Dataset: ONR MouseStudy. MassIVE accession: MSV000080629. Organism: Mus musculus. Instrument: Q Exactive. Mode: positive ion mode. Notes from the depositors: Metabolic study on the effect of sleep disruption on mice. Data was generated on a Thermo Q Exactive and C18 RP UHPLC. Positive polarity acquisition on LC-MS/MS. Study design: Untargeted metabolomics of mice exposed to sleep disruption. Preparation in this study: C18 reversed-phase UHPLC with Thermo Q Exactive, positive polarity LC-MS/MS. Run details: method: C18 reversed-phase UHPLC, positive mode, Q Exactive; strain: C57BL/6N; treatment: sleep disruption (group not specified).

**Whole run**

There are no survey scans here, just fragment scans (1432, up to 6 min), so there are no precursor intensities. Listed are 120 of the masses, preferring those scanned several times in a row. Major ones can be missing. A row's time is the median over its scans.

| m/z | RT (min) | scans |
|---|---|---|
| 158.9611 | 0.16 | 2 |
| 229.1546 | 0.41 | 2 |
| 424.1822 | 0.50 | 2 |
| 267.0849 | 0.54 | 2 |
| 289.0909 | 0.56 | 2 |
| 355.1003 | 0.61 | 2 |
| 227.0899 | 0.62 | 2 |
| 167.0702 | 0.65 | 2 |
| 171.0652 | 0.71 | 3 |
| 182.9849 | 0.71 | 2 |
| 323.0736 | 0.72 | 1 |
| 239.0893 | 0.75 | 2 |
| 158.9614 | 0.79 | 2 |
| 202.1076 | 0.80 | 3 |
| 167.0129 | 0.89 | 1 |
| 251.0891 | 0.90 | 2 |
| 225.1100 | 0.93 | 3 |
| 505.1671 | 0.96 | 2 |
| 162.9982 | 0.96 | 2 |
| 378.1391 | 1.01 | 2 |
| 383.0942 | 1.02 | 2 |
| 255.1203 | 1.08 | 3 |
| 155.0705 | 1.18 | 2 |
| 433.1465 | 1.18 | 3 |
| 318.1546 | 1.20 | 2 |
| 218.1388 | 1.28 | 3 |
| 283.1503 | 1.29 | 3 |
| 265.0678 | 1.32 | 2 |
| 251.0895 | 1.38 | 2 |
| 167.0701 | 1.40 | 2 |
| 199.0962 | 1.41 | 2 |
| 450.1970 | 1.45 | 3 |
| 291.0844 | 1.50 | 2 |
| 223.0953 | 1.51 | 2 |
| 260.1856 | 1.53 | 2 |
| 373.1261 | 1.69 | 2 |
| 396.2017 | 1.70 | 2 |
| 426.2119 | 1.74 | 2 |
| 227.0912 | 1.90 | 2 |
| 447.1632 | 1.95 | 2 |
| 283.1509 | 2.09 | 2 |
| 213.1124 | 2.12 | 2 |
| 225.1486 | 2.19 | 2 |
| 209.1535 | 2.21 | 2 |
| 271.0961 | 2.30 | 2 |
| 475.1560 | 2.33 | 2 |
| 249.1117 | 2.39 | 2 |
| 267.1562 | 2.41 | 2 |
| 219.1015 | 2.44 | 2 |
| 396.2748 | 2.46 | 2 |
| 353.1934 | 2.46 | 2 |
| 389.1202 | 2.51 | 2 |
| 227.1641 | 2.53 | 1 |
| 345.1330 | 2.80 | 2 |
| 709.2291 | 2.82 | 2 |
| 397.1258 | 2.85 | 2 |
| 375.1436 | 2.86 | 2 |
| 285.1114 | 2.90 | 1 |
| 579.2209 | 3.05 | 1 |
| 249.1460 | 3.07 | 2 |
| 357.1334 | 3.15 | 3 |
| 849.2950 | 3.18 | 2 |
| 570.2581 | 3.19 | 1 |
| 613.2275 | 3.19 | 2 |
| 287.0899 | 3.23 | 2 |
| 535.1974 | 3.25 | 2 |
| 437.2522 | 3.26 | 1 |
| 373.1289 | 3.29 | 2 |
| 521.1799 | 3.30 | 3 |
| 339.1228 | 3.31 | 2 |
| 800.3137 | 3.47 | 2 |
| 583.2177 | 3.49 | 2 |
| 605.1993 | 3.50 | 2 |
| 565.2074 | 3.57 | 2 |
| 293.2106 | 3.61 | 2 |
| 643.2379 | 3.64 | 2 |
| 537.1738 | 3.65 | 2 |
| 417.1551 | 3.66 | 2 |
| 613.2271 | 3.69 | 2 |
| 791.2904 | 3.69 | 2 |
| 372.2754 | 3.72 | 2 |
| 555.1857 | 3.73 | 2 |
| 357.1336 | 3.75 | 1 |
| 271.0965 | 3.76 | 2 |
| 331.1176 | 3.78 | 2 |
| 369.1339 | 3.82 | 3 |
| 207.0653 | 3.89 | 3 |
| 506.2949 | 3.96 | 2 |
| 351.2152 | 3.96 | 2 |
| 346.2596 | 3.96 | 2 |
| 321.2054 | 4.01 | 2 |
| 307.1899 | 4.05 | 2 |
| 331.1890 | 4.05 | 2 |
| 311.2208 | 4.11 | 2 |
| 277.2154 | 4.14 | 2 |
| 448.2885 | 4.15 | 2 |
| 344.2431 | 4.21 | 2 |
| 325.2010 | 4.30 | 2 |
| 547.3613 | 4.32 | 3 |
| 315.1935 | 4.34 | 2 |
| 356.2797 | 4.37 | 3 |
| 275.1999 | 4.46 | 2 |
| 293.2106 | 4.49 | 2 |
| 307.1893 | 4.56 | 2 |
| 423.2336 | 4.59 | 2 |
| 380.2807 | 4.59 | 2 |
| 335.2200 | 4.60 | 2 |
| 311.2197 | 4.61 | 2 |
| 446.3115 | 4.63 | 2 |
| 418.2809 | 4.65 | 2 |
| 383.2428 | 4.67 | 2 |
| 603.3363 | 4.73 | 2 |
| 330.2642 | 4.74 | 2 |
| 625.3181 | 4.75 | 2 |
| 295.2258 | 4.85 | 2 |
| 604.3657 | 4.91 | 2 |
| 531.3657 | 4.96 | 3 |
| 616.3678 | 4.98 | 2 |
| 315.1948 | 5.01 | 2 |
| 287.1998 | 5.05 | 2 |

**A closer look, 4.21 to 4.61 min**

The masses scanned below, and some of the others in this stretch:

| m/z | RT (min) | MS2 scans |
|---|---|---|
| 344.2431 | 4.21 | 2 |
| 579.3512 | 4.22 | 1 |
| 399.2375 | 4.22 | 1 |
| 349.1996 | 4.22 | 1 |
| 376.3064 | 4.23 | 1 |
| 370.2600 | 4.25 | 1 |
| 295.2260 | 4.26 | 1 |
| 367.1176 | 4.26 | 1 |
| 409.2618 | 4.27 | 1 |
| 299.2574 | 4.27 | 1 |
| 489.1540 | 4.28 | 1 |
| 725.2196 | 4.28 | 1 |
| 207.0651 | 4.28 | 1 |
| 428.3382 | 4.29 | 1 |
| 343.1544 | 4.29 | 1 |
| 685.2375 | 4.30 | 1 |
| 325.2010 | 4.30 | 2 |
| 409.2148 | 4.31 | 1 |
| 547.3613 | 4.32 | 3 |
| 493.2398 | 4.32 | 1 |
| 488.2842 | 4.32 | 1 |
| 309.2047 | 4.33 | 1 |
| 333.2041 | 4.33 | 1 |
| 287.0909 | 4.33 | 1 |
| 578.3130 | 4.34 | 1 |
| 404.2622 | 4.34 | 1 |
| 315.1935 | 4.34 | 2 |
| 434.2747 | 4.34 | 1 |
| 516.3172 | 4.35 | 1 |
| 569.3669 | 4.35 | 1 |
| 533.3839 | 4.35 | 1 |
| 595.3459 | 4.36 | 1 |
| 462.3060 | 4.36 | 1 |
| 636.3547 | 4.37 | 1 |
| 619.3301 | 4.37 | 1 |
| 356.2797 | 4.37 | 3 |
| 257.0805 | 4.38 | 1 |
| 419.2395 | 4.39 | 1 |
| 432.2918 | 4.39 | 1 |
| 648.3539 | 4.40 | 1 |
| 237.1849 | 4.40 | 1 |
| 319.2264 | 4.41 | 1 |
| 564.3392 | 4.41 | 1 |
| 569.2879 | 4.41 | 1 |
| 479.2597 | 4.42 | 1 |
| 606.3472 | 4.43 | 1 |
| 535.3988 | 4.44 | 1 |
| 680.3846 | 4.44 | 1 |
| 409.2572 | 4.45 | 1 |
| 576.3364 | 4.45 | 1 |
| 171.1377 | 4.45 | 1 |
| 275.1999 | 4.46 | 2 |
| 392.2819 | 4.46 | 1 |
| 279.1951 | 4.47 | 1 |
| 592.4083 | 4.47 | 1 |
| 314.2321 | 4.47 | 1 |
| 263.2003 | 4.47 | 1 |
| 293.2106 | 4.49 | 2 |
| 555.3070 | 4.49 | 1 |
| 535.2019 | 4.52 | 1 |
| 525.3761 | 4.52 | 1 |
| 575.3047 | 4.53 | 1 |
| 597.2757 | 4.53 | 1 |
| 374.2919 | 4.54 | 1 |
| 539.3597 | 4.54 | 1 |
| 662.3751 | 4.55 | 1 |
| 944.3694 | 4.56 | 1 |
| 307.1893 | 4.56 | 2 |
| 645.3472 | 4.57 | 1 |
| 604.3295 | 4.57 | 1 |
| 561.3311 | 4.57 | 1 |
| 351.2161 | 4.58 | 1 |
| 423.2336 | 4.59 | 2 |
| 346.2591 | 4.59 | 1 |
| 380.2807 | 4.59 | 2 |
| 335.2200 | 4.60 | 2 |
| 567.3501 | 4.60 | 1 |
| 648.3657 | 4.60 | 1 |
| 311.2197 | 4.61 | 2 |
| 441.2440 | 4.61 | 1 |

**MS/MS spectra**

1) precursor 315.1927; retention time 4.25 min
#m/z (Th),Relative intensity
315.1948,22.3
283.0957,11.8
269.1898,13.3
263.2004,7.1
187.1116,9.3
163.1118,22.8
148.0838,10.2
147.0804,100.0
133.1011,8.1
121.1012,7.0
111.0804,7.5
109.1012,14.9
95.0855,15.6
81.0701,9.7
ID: Tentative composition C18H28NaO3+. This ion alone may not settle the call.
Peak assignments: m/z 315.1948 C18H28NaO3+ (precursor); m/z 263.2004 C17H27O2+ (CHNaO lost); m/z 187.1116 C13H15O+; m/z 163.1118 C11H15O+; m/z 147.0804 C10H11O+; m/z 133.1011 C10H13+; m/z 121.1012 C9H13+; m/z 111.0804 C7H11O+; m/z 109.1012 C8H13+; m/z 95.0855 C7H11+; m/z 81.0701 C6H9+

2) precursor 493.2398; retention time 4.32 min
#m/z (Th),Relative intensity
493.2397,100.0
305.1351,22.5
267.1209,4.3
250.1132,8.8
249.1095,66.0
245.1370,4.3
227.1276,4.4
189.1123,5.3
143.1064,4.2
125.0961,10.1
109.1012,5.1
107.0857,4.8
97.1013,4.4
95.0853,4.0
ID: Ion C24H38NaO9+, likely [M+Na]+ of C24H38O9; structure open.
Peak assignments: m/z 493.2397 C24H38NaO9+ (precursor); m/z 305.1351 C15H22NaO5+; m/z 267.1209 C12H20NaO5+; m/z 249.1095 C12H18NaO4+; m/z 245.1370 C10H22NaO5+; m/z 227.1276 C12H19O4+; m/z 189.1123 C9H17O4+; m/z 143.1064 C8H15O2+; m/z 125.0961 C8H13O+; m/z 109.1012 C8H13+; m/z 107.0857 C8H11+; m/z 97.1013 C7H13+; m/z 95.0853 C7H11+

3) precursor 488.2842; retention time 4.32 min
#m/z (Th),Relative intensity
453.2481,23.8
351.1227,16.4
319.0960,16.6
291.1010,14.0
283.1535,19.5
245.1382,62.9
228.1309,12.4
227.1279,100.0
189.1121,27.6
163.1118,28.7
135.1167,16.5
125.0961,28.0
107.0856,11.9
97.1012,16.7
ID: Appears at about the same time as scan 2, and together they fit one molecule, C24H38O9, as [M+Na]+ there and [M+NH4]+ here. So this ion is probably C24H42NO9+.
Peak assignments: m/z 453.2481 C24H37O8+ (H2O + NH3 lost); m/z 283.1535 C15H23O5+; m/z 245.1382 C12H21O5+; m/z 227.1279 C12H19O4+; m/z 189.1121 C9H17O4+; m/z 163.1118 C11H15O+; m/z 135.1167 C10H15+; m/z 125.0961 C8H13O+; m/z 107.0856 C8H11+; m/z 97.1012 C7H13+

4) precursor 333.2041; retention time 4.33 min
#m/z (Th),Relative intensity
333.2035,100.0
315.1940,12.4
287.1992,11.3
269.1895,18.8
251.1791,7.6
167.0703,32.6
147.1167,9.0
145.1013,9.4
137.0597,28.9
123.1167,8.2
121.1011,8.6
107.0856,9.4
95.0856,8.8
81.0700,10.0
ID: Precursor loses H2O to 315.1940, CH2O2 to 287.1992, CH2O2 + H2O to 269.1895. Tentative formulas, best first: C20H29O4+, score 0.85. Assuming C20H29O4+: fragments: 315.1940 C20H27O3+, 287.1992 C19H27O2+, 269.1895 C19H25O+, 251.1791 C19H23+, 167.0703 C9H11O3+, 147.1167 C11H15+, 145.1013 C11H13+, 137.0597 C8H9O2+, 123.1167 C9H15+, 121.1011 C9H13+, 107.0856 C8H11+, 95.0856 C7H11+, 81.0700 C6H9+. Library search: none. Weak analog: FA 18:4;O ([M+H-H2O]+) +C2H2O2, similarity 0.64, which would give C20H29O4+.

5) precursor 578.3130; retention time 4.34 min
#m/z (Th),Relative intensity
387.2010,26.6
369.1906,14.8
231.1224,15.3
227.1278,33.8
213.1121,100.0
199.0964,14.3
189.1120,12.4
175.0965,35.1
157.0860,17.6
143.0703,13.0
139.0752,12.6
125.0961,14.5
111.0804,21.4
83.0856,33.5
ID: Low-mass fragments fit 157.0860 C8H13O3+, 143.0703 C7H11O3+, 125.0961 C8H13O+, 111.0804 C7H11O+, 83.0856 C6H11+. No formula scored well. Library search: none.

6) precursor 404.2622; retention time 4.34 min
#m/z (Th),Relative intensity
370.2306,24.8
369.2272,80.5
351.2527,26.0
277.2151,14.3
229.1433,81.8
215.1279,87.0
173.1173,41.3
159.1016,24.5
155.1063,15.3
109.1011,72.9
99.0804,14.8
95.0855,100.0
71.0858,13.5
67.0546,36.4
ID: Ion C20H38NO7+, likely [M+NH4]+ of C20H34O7; structure open.
Peak assignments: m/z 369.2272 C20H33O6+ (H2O + NH3 lost); m/z 277.2151 C18H29O2+; m/z 229.1433 C12H21O4+; m/z 215.1279 C11H19O4+; m/z 173.1173 C9H17O3+; m/z 159.1016 C8H15O3+; m/z 155.1063 C9H15O2+; m/z 109.1011 C8H13+; m/z 99.0804 C6H11O+; m/z 95.0855 C7H11+; m/z 71.0858 C5H11+; m/z 67.0546 C5H7+

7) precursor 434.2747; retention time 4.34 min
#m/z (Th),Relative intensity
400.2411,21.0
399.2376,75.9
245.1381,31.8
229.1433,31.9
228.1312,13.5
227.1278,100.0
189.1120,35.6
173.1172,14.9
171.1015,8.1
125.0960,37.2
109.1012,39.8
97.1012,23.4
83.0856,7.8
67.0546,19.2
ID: Ion C21H40NO8+, likely [M+NH4]+ of C21H36O8; structure open.
Peak assignments: m/z 399.2376 C21H35O7+ (H2O + NH3 lost); m/z 245.1381 C12H21O5+; m/z 229.1433 C12H21O4+; m/z 227.1278 C12H19O4+; m/z 189.1120 C9H17O4+; m/z 173.1172 C9H17O3+; m/z 171.1015 C9H15O3+; m/z 125.0960 C8H13O+; m/z 109.1012 C8H13+; m/z 97.1012 C7H13+; m/z 83.0856 C6H11+; m/z 67.0546 C5H7+

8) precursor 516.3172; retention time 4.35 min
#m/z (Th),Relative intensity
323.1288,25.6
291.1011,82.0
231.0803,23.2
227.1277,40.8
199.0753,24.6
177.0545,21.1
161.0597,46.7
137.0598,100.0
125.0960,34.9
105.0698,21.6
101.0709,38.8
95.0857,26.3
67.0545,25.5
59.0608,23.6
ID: [M+NH4]+ of C26H42O9; best candidate, uncertain: Pseudomonic acid D, CC(=CC(=O)OCCCCC=CCCC(=O)O)CC1OCC(CC2OC2C(C)C(C)O)C(O)C1O.
Possible structures for C26H42O9 [M+NH4]+ (probability): 0.52 Pseudomonic acid D, CC(=CC(=O)OCCCCC=CCCC(=O)O)CC1OCC(CC2OC2C(C)C(C)O)C(O)C1O; 0.48 none of these
Peak assignments: m/z 231.0803 C17H11O+; m/z 227.1277 C12H19O4+; m/z 199.0753 C13H11O2+; m/z 177.0545 C10H9O3+; m/z 161.0597 C10H9O2+; m/z 137.0598 C8H9O2+; m/z 125.0960 C8H13O+; m/z 105.0698 C8H9+; m/z 95.0857 C7H11+; m/z 67.0545 C5H7+

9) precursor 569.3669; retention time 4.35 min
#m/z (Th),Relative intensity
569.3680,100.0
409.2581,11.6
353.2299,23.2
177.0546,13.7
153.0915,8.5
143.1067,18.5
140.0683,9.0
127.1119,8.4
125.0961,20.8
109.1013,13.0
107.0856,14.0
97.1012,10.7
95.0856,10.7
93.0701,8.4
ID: Low-mass fragments fit 153.0915 C9H13O2+, 143.1067 C8H15O2+, 127.1119 C8H15O+, 125.0961 C8H13O+, 109.1013 C8H13+, 107.0856 C8H11+, 97.1012 C7H13+, 95.0856 C7H11+, 93.0701 C7H9+. No formula scored well. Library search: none.

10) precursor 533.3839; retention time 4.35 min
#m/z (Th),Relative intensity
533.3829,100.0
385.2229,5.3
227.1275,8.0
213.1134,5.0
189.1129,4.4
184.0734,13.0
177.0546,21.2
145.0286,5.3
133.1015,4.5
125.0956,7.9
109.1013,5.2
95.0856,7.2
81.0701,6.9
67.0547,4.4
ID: Low-mass fragments fit 133.1015 C10H13+, 109.1013 C8H13+, 95.0856 C7H11+, 81.0701 C6H9+, 67.0547 C5H7+. No formula scored well. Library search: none.

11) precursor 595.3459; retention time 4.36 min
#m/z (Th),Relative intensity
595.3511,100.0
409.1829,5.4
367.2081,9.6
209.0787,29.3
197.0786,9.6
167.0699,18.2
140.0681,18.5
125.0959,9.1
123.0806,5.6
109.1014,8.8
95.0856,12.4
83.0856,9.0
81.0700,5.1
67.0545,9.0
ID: Low-mass fragments fit 123.0806 C8H11O+, 109.1014 C8H13+, 95.0856 C7H11+, 83.0856 C6H11+, 81.0700 C6H9+, 67.0545 C5H7+. No formula scored well. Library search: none.

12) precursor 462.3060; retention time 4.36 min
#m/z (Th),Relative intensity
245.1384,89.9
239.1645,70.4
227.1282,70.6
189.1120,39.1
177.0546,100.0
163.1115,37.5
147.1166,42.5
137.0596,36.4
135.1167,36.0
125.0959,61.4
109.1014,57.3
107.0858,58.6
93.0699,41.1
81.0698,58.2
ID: Low-mass fragments fit 147.1166 C11H15+, 135.1167 C10H15+, 109.1014 C8H13+, 107.0858 C8H11+, 93.0699 C7H9+, 81.0698 C6H9+. No formula scored well. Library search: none.

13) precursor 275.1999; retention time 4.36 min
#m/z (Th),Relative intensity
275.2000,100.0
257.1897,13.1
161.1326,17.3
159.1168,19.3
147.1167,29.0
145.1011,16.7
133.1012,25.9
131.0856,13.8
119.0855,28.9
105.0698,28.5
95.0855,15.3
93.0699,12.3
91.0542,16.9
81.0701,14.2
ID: Composition C18H27O2+; not identified further. Class: Fatty Acyls.
Peak assignments: m/z 275.2000 C18H27O2+ (precursor); m/z 257.1897 C18H25O+ (H2O lost); m/z 161.1326 C12H17+; m/z 159.1168 C12H15+; m/z 147.1167 C11H15+; m/z 145.1011 C11H13+; m/z 133.1012 C10H13+; m/z 131.0856 C10H11+; m/z 119.0855 C9H11+; m/z 105.0698 C8H9+; m/z 95.0855 C7H11+; m/z 93.0699 C7H9+; m/z 91.0542 C7H7+; m/z 81.0701 C6H9+

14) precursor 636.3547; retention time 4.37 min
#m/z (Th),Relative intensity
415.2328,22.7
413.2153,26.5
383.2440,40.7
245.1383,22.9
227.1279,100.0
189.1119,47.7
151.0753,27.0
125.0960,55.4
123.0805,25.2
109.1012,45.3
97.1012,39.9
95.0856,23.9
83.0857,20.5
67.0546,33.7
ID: Low-mass fragments fit 123.0805 C8H11O+, 109.1012 C8H13+, 97.1012 C7H13+, 95.0856 C7H11+, 83.0857 C6H11+, 67.0546 C5H7+. No formula scored well. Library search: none.

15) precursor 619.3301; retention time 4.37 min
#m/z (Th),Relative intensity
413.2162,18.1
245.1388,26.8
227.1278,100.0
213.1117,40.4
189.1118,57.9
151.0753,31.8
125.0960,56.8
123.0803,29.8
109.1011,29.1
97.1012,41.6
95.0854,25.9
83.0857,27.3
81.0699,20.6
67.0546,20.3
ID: Tentative composition C30H51O13+. A better scan would help confirm this.
Peak assignments: m/z 413.2162 C21H33O8+; m/z 245.1388 C12H21O5+; m/z 227.1278 C12H19O4+; m/z 213.1117 C11H17O4+; m/z 189.1118 C9H17O4+; m/z 151.0753 C9H11O2+; m/z 125.0960 C8H13O+; m/z 123.0803 C8H11O+; m/z 109.1011 C8H13+; m/z 97.1012 C7H13+; m/z 95.0854 C7H11+; m/z 83.0857 C6H11+; m/z 81.0699 C6H9+; m/z 67.0546 C5H7+

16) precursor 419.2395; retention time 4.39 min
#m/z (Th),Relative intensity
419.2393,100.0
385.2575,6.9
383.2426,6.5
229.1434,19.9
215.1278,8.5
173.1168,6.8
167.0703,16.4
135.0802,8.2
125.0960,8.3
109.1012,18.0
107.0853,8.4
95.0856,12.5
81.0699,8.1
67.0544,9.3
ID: Tentative composition C22H36NaO6+. This ion alone may not settle the call.
Peak assignments: m/z 419.2393 C22H36NaO6+ (precursor); m/z 383.2426 C21H35O6+ (CHNa lost); m/z 229.1434 C12H21O4+; m/z 215.1278 C11H19O4+; m/z 173.1168 C9H17O3+; m/z 167.0703 C9H11O3+; m/z 135.0802 C9H11O+; m/z 125.0960 C8H13O+; m/z 109.1012 C8H13+; m/z 107.0853 C8H11+; m/z 95.0856 C7H11+; m/z 81.0699 C6H9+; m/z 67.0544 C5H7+

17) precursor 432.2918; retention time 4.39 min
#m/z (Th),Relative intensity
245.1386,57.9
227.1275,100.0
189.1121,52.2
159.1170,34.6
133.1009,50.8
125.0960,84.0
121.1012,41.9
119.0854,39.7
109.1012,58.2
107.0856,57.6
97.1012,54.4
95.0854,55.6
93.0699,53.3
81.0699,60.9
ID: Low-mass fragments fit 159.1170 C12H15+, 133.1009 C10H13+, 121.1012 C9H13+, 119.0854 C9H11+, 109.1012 C8H13+, 107.0856 C8H11+, 97.1012 C7H13+, 95.0854 C7H11+, 93.0699 C7H9+, 81.0699 C6H9+. No formula scored well. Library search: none.

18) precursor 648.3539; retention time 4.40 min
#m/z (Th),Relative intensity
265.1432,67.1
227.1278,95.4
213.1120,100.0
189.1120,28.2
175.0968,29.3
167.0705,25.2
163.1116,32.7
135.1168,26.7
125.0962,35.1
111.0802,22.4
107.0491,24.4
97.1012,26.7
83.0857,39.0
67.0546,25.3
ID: Low-mass fragments fit 135.1168 C10H15+, 125.0962 C8H13O+, 97.1012 C7H13+, 83.0857 C6H11+, 67.0546 C5H7+. Tentative formulas, best first: C38H50NO8+, score 0.41. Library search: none.

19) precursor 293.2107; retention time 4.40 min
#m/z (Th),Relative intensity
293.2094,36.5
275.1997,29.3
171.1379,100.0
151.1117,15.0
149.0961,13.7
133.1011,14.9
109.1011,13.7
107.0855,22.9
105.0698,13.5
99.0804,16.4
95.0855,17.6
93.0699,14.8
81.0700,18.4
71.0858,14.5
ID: Level 4: C18H29O3+.
Peak assignments: m/z 293.2094 C18H29O3+ (precursor); m/z 275.1997 C18H27O2+ (H2O lost); m/z 171.1379 C10H19O2+; m/z 151.1117 C10H15O+; m/z 149.0961 C10H13O+; m/z 133.1011 C10H13+; m/z 109.1011 C8H13+; m/z 107.0855 C8H11+; m/z 105.0698 C8H9+; m/z 99.0804 C6H11O+; m/z 95.0855 C7H11+; m/z 93.0699 C7H9+; m/z 81.0700 C6H9+; m/z 71.0858 C5H11+

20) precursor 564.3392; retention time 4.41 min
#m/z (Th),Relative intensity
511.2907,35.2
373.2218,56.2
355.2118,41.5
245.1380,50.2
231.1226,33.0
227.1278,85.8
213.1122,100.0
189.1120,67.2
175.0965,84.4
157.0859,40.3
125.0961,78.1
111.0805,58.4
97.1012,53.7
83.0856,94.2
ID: Tentative composition C27H50NO11+.
Peak assignments: m/z 511.2907 C27H43O9+ (2 H2O + NH3 lost); m/z 373.2218 C19H33O7+; m/z 355.2118 C19H31O6+; m/z 245.1380 C12H21O5+; m/z 231.1226 C11H19O5+; m/z 227.1278 C12H19O4+; m/z 213.1122 C11H17O4+; m/z 189.1120 C9H17O4+; m/z 175.0965 C8H15O4+; m/z 157.0859 C8H13O3+; m/z 125.0961 C8H13O+; m/z 111.0805 C7H11O+; m/z 97.1012 C7H13+; m/z 83.0856 C6H11+

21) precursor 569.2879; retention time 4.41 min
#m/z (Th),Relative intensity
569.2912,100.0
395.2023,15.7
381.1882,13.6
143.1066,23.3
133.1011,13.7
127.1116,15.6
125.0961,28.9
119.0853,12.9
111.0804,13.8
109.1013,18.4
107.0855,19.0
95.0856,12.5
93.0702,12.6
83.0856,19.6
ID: Low-mass fragments fit 133.1011 C10H13+, 125.0961 C8H13O+, 119.0853 C9H11+, 109.1013 C8H13+, 107.0855 C8H11+, 95.0856 C7H11+, 93.0702 C7H9+, 83.0856 C6H11+. Tentative formulas, best first: C36H41O6+, score 0.16. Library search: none.

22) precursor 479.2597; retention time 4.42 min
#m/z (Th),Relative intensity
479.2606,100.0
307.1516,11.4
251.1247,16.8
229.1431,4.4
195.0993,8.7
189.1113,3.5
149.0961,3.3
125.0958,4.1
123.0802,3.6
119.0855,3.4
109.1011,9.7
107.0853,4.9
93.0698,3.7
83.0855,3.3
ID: Low-mass fragments fit 149.0961 C10H13O+, 119.0855 C9H11+, 109.1011 C8H13+, 107.0853 C8H11+, 93.0698 C7H9+, 83.0855 C6H11+. Tentative formulas, best first: C24H40NaO8+, score 0.13. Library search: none.

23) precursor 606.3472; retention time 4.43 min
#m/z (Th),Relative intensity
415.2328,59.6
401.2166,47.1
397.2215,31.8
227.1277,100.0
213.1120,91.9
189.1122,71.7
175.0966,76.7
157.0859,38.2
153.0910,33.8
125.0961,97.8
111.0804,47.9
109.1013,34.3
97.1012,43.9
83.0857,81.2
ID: Tentative composition C29H52NO12+.
Peak assignments: m/z 415.2328 C21H35O8+; m/z 401.2166 C20H33O8+; m/z 397.2215 C21H33O7+; m/z 227.1277 C12H19O4+; m/z 213.1120 C11H17O4+; m/z 189.1122 C9H17O4+; m/z 175.0966 C8H15O4+; m/z 157.0859 C8H13O3+; m/z 153.0910 C9H13O2+; m/z 125.0961 C8H13O+; m/z 111.0804 C7H11O+; m/z 109.1013 C8H13+; m/z 97.1012 C7H13+; m/z 83.0857 C6H11+

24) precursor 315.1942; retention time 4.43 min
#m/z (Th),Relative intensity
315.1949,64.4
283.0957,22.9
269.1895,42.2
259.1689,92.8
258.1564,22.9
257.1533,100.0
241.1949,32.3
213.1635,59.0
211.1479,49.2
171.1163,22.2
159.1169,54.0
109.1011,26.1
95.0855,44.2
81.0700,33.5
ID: Composition C20H27O3+; not identified further.
Peak assignments: m/z 315.1949 C20H27O3+ (precursor); m/z 269.1895 C19H25O+ (CH2O2 lost); m/z 259.1689 C17H23O2+ (C3H4O lost); m/z 257.1533 C17H21O2+ (C3H6O lost); m/z 241.1949 C18H25+ (C2H2O3 lost); m/z 213.1635 C16H21+; m/z 211.1479 C16H19+; m/z 171.1163 C13H15+; m/z 159.1169 C12H15+; m/z 109.1011 C8H13+; m/z 95.0855 C7H11+; m/z 81.0700 C6H9+

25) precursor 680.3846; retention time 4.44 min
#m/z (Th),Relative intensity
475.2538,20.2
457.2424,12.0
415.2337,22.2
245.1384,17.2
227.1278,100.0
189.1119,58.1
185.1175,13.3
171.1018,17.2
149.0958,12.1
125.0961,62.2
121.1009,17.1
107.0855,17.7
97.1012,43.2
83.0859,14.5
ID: Tentative composition C32H58NO14+.
Peak assignments: m/z 475.2538 C23H39O10+; m/z 457.2424 C23H37O9+; m/z 415.2337 C21H35O8+; m/z 245.1384 C12H21O5+; m/z 227.1278 C12H19O4+; m/z 189.1119 C9H17O4+; m/z 185.1175 C10H17O3+; m/z 171.1018 C9H15O3+; m/z 149.0958 C10H13O+; m/z 125.0961 C8H13O+; m/z 121.1009 C9H13+; m/z 107.0855 C8H11+; m/z 97.1012 C7H13+; m/z 83.0859 C6H11+

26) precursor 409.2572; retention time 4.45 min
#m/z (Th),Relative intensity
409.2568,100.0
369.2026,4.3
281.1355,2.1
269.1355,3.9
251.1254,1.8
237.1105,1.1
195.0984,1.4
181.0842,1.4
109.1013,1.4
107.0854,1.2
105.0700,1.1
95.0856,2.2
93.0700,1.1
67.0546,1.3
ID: Tentative composition C21H38NaO6+. This ion alone may not settle the call.
Peak assignments: m/z 409.2568 C21H38NaO6+ (precursor); m/z 281.1355 C13H22NaO5+; m/z 269.1355 C12H22NaO5+; m/z 251.1254 C12H20NaO4+; m/z 237.1105 C11H18NaO4+; m/z 195.0984 C9H16NaO3+; m/z 181.0842 C8H14NaO3+; m/z 109.1013 C8H13+; m/z 107.0854 C8H11+; m/z 105.0700 C8H9+; m/z 95.0856 C7H11+; m/z 93.0700 C7H9+; m/z 67.0546 C5H7+

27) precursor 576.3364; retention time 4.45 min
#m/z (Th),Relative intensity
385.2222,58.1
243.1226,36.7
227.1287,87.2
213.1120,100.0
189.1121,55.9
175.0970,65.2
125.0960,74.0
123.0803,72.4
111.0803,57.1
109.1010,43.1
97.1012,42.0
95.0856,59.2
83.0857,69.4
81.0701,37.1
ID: Tentative composition C28H50NO11+.
Peak assignments: m/z 385.2222 C20H33O7+; m/z 243.1226 C12H19O5+; m/z 227.1287 C12H19O4+; m/z 213.1120 C11H17O4+; m/z 189.1121 C9H17O4+; m/z 175.0970 C8H15O4+; m/z 125.0960 C8H13O+; m/z 123.0803 C8H11O+; m/z 111.0803 C7H11O+; m/z 109.1010 C8H13+; m/z 97.1012 C7H13+; m/z 95.0856 C7H11+; m/z 83.0857 C6H11+; m/z 81.0701 C6H9+

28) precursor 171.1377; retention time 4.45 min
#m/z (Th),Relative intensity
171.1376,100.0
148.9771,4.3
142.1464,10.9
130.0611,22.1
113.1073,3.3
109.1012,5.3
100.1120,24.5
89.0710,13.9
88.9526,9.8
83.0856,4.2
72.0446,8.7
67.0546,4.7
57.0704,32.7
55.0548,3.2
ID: Ion C10H19O2+, likely [M+H]+ of C10H18O2; structure open.

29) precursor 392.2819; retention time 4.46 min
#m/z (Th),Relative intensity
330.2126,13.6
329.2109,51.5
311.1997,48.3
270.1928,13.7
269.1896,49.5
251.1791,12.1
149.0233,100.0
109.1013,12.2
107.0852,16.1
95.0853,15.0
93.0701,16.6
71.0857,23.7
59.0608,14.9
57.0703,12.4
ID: Ion C23H38NO4+, likely [M+NH4]+ of C23H34O4; structure open.
Peak assignments: m/z 329.2109 C21H29O3+; m/z 311.1997 C21H27O2+; m/z 149.0233 C8H5O3+; m/z 109.1013 C8H13+; m/z 107.0852 C8H11+; m/z 95.0853 C7H11+; m/z 93.0701 C7H9+; m/z 71.0857 C5H11+; m/z 57.0703 C4H9+

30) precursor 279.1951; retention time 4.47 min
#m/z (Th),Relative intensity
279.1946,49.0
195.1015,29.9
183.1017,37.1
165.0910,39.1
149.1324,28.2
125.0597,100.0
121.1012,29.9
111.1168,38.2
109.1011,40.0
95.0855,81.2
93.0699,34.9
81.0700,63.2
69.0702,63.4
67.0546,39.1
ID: Composition C17H27O3+; not identified further.
Peak assignments: m/z 279.1946 C17H27O3+ (precursor); m/z 195.1015 C11H15O3+ (C6H12 lost); m/z 183.1017 C10H15O3+ (C7H12 lost); m/z 165.0910 C10H13O2+; m/z 149.1324 C11H17+; m/z 125.0597 C7H9O2+; m/z 121.1012 C9H13+; m/z 111.1168 C8H15+; m/z 109.1011 C8H13+; m/z 95.0855 C7H11+; m/z 93.0699 C7H9+; m/z 81.0700 C6H9+; m/z 69.0702 C5H9+; m/z 67.0546 C5H7+

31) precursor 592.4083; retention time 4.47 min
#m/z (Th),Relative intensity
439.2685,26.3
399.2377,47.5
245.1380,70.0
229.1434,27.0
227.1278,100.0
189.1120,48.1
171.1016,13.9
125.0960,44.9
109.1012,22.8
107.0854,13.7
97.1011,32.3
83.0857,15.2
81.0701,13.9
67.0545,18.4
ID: Low-mass fragments fit 109.1012 C8H13+, 107.0854 C8H11+, 97.1011 C7H13+, 83.0857 C6H11+, 81.0701 C6H9+, 67.0545 C5H7+. No formula scored well. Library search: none.

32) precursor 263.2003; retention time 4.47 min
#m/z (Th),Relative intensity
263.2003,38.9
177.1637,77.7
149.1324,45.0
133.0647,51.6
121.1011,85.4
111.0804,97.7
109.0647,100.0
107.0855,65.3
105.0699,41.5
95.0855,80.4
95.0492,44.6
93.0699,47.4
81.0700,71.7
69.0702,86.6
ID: Composition C17H27O2+; not identified further.
Peak assignments: m/z 263.2003 C17H27O2+ (precursor); m/z 177.1637 C13H21+ (C4H6O2 lost); m/z 149.1324 C11H17+; m/z 133.0647 C9H9O+; m/z 121.1011 C9H13+; m/z 111.0804 C7H11O+; m/z 109.0647 C7H9O+; m/z 107.0855 C8H11+; m/z 105.0699 C8H9+; m/z 95.0855 C7H11+; m/z 95.0492 C6H7O+; m/z 93.0699 C7H9+; m/z 81.0700 C6H9+; m/z 69.0702 C5H9+

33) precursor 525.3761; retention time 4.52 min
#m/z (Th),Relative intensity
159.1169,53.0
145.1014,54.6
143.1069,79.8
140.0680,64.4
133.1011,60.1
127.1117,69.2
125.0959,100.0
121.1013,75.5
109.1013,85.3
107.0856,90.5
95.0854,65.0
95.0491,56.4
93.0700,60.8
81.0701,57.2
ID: Ion C30H53O7+, likely [M+H]+ of C30H52O7; structure open. Class: Prenol lipids.
Peak assignments: m/z 159.1169 C12H15+; m/z 145.1014 C11H13+; m/z 143.1069 C8H15O2+; m/z 133.1011 C10H13+; m/z 127.1117 C8H15O+; m/z 125.0959 C8H13O+; m/z 121.1013 C9H13+; m/z 109.1013 C8H13+; m/z 107.0856 C8H11+; m/z 95.0854 C7H11+; m/z 95.0491 C6H7O+; m/z 93.0700 C7H9+; m/z 81.0701 C6H9+

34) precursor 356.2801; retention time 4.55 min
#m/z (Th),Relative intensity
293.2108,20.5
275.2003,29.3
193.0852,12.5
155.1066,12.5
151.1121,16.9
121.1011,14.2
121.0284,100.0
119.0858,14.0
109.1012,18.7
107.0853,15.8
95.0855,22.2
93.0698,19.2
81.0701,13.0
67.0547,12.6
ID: Ion C20H38NO4+, likely [M+NH4]+ of C20H34O4; structure open.
Peak assignments: m/z 293.2108 C18H29O3+; m/z 275.2003 C18H27O2+; m/z 193.0852 C11H13O3+; m/z 155.1066 C9H15O2+; m/z 151.1121 C10H15O+; m/z 121.1011 C9H13+; m/z 121.0284 C7H5O2+; m/z 119.0858 C9H11+; m/z 109.1012 C8H13+; m/z 107.0853 C8H11+; m/z 95.0855 C7H11+; m/z 93.0698 C7H9+; m/z 81.0701 C6H9+; m/z 67.0547 C5H7+

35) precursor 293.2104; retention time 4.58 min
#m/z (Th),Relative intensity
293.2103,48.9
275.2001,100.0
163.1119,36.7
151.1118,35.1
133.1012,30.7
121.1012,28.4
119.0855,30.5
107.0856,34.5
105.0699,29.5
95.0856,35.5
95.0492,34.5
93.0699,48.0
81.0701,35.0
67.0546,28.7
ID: Composition C18H29O3+; not identified further. Class: Fatty Acyls.
Peak assignments: m/z 293.2103 C18H29O3+ (precursor); m/z 275.2001 C18H27O2+ (H2O lost); m/z 163.1119 C11H15O+; m/z 151.1118 C10H15O+; m/z 133.1012 C10H13+; m/z 121.1012 C9H13+; m/z 119.0855 C9H11+; m/z 107.0856 C8H11+; m/z 105.0699 C8H9+; m/z 95.0856 C7H11+; m/z 95.0492 C6H7O+; m/z 93.0699 C7H9+; m/z 81.0701 C6H9+; m/z 67.0546 C5H7+

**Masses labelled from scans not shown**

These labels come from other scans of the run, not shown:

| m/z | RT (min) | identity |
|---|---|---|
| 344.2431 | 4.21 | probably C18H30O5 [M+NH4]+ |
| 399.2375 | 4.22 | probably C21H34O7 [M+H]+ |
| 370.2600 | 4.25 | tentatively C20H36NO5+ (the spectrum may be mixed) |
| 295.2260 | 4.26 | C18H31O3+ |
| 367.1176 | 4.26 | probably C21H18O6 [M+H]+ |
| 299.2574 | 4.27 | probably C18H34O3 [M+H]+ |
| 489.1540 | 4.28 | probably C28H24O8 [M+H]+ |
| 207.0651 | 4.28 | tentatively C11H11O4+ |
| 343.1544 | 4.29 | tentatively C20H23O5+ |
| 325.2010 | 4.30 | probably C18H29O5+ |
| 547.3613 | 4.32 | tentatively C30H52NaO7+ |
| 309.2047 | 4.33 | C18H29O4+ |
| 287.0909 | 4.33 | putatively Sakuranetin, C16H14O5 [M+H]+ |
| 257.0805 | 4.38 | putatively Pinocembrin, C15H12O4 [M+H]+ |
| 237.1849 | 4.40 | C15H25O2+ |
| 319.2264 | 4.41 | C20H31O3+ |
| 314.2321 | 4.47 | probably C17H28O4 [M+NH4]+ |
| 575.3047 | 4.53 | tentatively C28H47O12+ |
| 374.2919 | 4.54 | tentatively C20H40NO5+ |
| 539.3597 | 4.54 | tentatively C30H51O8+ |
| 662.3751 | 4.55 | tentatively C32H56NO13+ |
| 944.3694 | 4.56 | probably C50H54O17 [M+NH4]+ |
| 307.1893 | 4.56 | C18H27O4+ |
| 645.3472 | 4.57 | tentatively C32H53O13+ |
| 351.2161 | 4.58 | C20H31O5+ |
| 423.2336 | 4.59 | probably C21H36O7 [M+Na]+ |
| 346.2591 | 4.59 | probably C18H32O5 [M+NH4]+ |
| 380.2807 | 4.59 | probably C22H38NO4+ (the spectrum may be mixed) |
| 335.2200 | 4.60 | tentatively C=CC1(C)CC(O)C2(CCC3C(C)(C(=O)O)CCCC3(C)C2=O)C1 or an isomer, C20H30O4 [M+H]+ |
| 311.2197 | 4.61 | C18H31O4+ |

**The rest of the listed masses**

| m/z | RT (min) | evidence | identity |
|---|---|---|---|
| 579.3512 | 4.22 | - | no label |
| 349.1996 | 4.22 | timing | probably [M+Na]+ of the molecule that gives 344.2431 (C18H30O5) |
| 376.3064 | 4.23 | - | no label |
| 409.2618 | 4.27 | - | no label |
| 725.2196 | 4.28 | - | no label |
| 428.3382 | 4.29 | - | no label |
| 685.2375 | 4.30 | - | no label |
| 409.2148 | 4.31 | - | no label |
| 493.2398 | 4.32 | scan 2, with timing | probably [M+Na]+ of the molecule that gives 488.2842 (C24H38O9) |
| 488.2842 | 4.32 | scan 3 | probably C24H38O9 [M+NH4]+ |
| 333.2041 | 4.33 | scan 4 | no label |
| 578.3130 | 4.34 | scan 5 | no label |
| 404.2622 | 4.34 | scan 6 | probably C20H34O7 [M+NH4]+ |
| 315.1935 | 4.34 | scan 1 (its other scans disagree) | tentatively C18H28NaO3+ |
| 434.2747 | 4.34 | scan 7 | probably C21H36O8 [M+NH4]+ |
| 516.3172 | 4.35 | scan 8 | tentatively Pseudomonic acid D, C26H42O9 [M+NH4]+ |
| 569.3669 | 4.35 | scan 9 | no label |
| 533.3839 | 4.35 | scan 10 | no label |
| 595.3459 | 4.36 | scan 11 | no label |
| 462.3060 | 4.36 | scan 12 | no label |
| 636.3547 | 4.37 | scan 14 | no label |
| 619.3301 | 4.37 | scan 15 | tentatively C30H51O13+ |
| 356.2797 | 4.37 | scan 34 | probably C20H34O4 [M+NH4]+ |
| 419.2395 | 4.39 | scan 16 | tentatively C22H36NaO6+ |
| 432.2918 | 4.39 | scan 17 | no label |
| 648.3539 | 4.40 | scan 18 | no label |
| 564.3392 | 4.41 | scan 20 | tentatively C27H50NO11+ |
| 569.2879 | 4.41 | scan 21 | no label |
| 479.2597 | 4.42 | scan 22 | no label |
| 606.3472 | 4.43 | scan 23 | tentatively C29H52NO12+ |
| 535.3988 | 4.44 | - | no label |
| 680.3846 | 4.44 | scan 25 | tentatively C32H58NO14+ |
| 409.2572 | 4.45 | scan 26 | tentatively C21H38NaO6+ |
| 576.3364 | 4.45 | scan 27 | tentatively C28H50NO11+ |
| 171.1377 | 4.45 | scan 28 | probably C10H18O2 [M+H]+ |
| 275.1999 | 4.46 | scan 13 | C18H27O2+ |
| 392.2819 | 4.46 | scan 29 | probably C23H34O4 [M+NH4]+ |
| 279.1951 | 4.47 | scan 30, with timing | probably [M+H-H2O]+ of the molecule that gives 314.2321 (C17H28O4) |
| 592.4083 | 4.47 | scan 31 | no label |
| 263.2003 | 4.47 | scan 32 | C17H27O2+ |
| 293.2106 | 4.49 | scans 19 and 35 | C18H29O3+ |
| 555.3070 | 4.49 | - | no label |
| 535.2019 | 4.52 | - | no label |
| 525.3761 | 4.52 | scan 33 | probably C30H52O7 [M+H]+ |
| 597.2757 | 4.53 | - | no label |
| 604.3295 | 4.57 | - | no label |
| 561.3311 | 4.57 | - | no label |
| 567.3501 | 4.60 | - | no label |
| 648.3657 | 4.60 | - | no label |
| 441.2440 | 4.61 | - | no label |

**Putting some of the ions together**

- At 4.21 min, 2 masses probably come from one molecule, C18H30O5: 344.2431 [M+NH4]+ and 349.1996 [M+Na]+.
- At 4.32 min, 2 masses probably come from one molecule, C24H38O9: 488.2842 [M+NH4]+ and 493.2398 [M+Na]+.
- At 4.47 min, 2 masses probably come from one molecule, C17H28O4: 314.2321 [M+NH4]+ and 279.1951 [M+H-H2O]+.